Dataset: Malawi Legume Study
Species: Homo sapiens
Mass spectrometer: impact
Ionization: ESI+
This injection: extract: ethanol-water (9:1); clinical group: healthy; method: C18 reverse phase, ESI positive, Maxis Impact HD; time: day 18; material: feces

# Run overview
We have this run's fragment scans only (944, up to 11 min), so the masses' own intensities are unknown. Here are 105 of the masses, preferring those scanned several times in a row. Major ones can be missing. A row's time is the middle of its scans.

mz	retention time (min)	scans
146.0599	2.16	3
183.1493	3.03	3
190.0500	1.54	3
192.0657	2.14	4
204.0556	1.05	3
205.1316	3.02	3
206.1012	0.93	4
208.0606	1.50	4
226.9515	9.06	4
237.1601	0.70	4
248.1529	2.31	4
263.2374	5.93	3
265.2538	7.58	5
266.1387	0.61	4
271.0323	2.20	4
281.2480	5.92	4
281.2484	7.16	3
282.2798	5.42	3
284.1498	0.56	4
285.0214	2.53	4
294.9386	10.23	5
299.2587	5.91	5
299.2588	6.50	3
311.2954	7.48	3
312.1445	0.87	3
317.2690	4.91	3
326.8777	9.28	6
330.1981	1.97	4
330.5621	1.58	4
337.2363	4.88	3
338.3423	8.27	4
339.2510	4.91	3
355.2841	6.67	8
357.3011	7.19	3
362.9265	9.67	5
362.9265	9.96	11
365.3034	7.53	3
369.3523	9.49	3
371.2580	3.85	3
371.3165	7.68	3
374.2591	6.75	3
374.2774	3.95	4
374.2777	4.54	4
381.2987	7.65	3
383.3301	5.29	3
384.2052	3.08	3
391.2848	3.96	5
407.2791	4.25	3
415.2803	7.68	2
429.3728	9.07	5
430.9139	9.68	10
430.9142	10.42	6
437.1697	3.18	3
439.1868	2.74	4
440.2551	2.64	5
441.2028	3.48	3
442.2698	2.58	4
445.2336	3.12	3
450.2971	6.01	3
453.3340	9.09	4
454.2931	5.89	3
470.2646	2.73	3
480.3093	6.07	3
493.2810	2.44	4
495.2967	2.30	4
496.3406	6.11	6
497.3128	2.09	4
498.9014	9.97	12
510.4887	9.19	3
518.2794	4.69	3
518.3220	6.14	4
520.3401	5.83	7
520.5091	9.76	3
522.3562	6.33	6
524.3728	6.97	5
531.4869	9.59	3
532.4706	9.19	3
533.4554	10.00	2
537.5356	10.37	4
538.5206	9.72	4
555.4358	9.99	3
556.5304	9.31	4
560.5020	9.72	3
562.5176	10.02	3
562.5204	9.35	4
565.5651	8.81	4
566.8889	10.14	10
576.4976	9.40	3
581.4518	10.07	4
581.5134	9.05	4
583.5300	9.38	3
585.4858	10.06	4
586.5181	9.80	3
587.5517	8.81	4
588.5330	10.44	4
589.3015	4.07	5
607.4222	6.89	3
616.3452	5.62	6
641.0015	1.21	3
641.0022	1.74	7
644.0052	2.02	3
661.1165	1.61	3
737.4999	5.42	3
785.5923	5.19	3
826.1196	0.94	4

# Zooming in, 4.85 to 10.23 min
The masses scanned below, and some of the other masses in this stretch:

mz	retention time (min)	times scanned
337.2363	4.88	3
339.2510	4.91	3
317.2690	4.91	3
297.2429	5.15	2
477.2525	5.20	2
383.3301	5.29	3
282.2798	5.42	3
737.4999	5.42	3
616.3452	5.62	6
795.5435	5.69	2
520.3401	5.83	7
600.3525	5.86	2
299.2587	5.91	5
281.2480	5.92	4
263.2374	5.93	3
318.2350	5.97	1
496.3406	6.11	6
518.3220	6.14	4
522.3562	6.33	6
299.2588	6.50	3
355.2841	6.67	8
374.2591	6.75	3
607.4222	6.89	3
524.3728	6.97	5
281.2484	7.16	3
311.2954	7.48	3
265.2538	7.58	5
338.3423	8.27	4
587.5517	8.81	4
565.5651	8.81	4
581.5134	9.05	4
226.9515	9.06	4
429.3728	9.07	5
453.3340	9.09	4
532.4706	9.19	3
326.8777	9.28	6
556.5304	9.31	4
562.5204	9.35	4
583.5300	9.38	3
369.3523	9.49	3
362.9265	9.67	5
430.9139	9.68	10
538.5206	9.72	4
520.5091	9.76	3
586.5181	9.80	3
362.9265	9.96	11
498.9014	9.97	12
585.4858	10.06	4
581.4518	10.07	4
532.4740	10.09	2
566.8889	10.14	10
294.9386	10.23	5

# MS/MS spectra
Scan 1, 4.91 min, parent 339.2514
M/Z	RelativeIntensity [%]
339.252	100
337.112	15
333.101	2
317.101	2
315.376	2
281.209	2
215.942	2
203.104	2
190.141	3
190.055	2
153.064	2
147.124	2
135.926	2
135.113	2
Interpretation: Tentative composition C18H36NaO4+. This scan alone may not settle the call.

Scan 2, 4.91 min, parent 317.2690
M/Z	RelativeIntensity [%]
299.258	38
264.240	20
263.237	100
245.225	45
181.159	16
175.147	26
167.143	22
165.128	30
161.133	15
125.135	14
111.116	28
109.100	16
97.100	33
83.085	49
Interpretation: [M+H]+ of C18H36O4; a weak lead is 9,10-Dihydroxystearic acid, CCCCCCCCC(O)C(O)CCCCCCCC(=O)O or something close to it.
Ranked candidates for C18H36O4 [M+H]+:
9,10-Dihydroxystearic acid, CCCCCCCCC(O)C(O)CCCCCCCC(=O)O, p=43%
9,18-dihydroxyoctadecanoic acid, O=C(O)CCCCCCCC(O)CCCCCCCCCO, p=7%
8,11-dihydroxyoctadecanoic acid, CCCCCCCC(O)CCC(O)CCCCCCC(=O)O, p=3%
something else, p=47%
Assigned peaks:
83.085 C6H11+
109.100 C8H13+
111.116 C8H15+
161.133 C12H17+
165.128 C11H17O+
167.143 C11H19O+
245.225 C18H29+
263.237 C18H31O+ (3 H2O lost)
299.258 C18H35O3+ (H2O lost)

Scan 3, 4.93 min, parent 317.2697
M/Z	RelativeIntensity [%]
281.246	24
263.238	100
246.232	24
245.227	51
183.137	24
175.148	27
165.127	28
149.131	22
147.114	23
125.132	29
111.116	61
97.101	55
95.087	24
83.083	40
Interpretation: Composition C18H37O4+; not identified further. This scan alone may not settle the call.

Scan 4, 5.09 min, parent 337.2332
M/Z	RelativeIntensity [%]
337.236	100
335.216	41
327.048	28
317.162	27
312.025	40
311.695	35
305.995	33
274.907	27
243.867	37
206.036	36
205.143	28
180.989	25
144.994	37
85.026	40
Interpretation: Tentative composition C18H34NaO4+. This ion alone may not settle the call.

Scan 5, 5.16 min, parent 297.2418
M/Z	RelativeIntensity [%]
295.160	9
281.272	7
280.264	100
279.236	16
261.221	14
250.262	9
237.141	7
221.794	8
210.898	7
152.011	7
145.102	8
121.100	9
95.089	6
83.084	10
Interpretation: Tentative composition C18H33O3+. Some main peaks are unassigned, so the spectrum may be mixed.

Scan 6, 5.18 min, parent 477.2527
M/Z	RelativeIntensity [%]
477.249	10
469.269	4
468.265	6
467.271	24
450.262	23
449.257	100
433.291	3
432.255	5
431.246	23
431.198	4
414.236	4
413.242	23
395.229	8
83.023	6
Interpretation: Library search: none. Candidate ion formulas, none certain: C24H37N4O4S+ 0.08. Precursor loses CO to 449.257, CH2O2 to 431.246.

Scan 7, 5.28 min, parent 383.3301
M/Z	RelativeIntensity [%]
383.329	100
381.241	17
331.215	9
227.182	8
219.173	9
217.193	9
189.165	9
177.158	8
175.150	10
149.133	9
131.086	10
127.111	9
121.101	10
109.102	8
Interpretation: Tentative composition C27H43O+.

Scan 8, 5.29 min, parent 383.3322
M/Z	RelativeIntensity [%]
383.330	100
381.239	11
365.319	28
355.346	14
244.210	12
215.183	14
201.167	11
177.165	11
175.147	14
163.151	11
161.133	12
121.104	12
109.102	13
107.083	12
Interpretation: Composition C27H43O+; not identified further.

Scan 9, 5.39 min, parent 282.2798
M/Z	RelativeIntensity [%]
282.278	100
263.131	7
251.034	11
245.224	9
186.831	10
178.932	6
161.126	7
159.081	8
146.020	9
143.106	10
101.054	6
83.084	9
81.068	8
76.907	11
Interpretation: Tentative composition C18H36NO+.

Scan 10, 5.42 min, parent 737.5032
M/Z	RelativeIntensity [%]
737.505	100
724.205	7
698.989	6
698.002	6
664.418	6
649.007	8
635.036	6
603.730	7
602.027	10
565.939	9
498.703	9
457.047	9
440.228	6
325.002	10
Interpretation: Composition C36H74NaO13+; not identified further. This ion alone may not settle the call.

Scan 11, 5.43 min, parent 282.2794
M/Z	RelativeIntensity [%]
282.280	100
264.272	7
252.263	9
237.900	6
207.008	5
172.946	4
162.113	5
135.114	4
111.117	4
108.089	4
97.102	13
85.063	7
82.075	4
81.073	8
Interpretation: Tentative composition C18H36NO+.

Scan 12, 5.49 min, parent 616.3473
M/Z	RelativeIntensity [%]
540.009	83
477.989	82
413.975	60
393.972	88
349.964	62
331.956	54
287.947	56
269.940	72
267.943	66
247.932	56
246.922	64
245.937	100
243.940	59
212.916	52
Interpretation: Tentative composition C27H55NO12P+. This scan alone may not settle the call. Some main peaks are unassigned, so the spectrum may be mixed.

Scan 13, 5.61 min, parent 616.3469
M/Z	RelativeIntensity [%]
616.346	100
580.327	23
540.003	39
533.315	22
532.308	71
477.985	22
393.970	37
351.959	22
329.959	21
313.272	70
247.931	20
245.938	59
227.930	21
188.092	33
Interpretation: Composition C27H55NO12P+; not identified further. This scan alone may not settle the call. Some main peaks are unassigned, so the spectrum may be mixed.

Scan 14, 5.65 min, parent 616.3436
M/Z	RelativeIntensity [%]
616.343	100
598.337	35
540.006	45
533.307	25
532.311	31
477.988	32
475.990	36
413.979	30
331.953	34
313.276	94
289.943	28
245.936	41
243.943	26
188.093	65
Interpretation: Tentative composition C27H55NO12P+. This scan alone may not settle the call. Some main peaks are unassigned, so the spectrum may be mixed.

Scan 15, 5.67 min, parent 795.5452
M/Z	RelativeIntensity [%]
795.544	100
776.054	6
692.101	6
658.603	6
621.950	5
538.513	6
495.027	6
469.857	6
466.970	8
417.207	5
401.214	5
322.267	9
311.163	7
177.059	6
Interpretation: Tentative composition C39H80NaO14+. This ion alone may not settle the call.

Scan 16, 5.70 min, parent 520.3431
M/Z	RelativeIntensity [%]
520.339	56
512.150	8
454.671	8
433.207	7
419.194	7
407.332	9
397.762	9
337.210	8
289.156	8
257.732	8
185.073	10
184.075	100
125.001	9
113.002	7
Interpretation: Tentative composition C26H51NO7P+. Class: Glycerophospholipids.
Assigned peaks:
184.075 C12H10NO+
289.156 C14H26O4P+
520.339 precursor

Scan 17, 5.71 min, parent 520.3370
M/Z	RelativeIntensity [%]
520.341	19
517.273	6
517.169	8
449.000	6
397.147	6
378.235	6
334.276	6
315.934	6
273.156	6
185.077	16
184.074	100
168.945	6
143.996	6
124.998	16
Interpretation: C26H51NO7P+; most likely C26H50NO7P as [M+H]+. No structure assigned. Class: Glycerophospholipids. This scan alone may not settle the call.
Assigned peaks:
184.074 C5H15NO4P+
520.341 precursor

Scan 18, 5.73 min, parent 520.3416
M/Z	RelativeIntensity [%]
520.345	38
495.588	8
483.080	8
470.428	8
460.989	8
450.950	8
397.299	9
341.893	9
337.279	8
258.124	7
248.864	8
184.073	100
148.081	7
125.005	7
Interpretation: A weak lead: LPC 18:2, C26H50NO7P, [M+H]+.
Assigned peaks:
184.073 C5H15NO4P+
258.124 C12H21NO3P+
520.345 precursor

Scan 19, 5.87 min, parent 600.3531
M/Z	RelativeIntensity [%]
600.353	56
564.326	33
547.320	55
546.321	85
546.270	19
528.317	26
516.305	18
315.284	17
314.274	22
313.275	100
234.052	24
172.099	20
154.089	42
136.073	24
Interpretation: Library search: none. No formula scored well. Precursor loses 3 H2O to 546.321.

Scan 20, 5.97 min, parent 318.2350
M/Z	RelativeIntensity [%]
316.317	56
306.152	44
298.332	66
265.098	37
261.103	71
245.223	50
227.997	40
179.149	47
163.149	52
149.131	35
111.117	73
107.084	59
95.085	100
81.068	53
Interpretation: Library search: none. No formula scored well. Small ions: 111.117 C8H15+, 95.085 C7H11+.

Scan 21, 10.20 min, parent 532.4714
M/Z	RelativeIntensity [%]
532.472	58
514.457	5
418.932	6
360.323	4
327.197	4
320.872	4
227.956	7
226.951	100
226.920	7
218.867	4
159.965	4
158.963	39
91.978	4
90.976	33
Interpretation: Tentative composition C34H62NO3+. This scan alone may not settle the call. Some main peaks are unassigned, so the spectrum may be mixed.

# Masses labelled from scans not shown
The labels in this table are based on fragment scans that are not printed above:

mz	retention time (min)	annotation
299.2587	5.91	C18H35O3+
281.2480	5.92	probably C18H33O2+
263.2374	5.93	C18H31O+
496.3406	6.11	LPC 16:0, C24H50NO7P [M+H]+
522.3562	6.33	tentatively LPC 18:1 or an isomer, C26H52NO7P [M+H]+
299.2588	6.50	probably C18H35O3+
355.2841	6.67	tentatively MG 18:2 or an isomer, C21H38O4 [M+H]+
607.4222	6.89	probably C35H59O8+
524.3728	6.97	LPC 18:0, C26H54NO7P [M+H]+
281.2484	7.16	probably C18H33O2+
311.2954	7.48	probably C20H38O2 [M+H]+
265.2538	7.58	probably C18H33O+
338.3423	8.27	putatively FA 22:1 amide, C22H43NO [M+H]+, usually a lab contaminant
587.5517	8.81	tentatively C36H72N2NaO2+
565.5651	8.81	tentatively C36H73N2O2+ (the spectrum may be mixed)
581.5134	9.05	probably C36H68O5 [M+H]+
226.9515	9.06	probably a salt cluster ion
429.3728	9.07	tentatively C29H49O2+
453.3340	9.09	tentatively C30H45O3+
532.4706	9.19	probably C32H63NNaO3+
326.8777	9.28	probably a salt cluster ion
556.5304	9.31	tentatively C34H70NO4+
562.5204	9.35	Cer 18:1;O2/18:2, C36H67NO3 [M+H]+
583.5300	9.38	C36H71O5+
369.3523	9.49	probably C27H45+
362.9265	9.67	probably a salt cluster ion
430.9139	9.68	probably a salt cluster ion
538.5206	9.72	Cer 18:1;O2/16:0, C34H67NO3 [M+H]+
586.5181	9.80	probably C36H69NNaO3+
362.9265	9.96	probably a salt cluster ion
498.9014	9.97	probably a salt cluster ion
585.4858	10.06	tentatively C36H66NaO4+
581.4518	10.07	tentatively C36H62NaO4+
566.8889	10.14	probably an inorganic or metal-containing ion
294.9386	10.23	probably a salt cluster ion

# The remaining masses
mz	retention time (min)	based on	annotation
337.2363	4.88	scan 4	tentatively C18H34NaO4+
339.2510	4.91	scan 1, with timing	probably [M+Na]+ of the molecule that gives 317.2690 (tentatively 9,10-Dihydroxystearic acid or an isomer)
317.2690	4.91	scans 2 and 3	tentatively 9,10-Dihydroxystearic acid or an isomer, C18H36O4 [M+H]+
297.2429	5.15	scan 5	tentatively C18H33O3+ (the spectrum may be mixed)
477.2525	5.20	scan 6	unassigned
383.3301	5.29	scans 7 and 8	tentatively C27H43O+
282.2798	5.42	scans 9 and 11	tentatively C18H36NO+
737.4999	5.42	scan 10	probably C36H74NaO13+
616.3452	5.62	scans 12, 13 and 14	tentatively C27H55NO12P+ (the spectrum may be mixed)
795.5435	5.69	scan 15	tentatively C39H80NaO14+
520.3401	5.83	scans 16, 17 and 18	tentatively LPC 18:2, C26H50NO7P [M+H]+
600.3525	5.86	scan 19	unassigned
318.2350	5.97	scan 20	unassigned
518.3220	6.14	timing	probably [M+Na]+ of the molecule that gives 496.3406 (LPC 16:0)
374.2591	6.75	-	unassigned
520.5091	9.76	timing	probably [M+H-H2O]+ of the molecule that gives 538.5206 (Cer 18:1;O2/16:0)
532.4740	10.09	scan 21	tentatively C34H62NO3+ (the spectrum may be mixed)

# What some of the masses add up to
- At 4.91 min, 2 masses probably come from one molecule, tentatively 9,10-Dihydroxystearic acid or an isomer (C18H36O4): 317.2690 [M+H]+ and 339.2510 [M+Na]+.
- At 6.11 min, 2 masses probably come from one molecule, LPC 16:0 (C24H50NO7P): 496.3406 [M+H]+ and 518.3220 [M+Na]+.
- At 9.72 min, 2 masses probably come from one molecule, Cer 18:1;O2/16:0 (C34H67NO3): 538.5206 [M+H]+ and 520.5091 [M+H-H2O]+.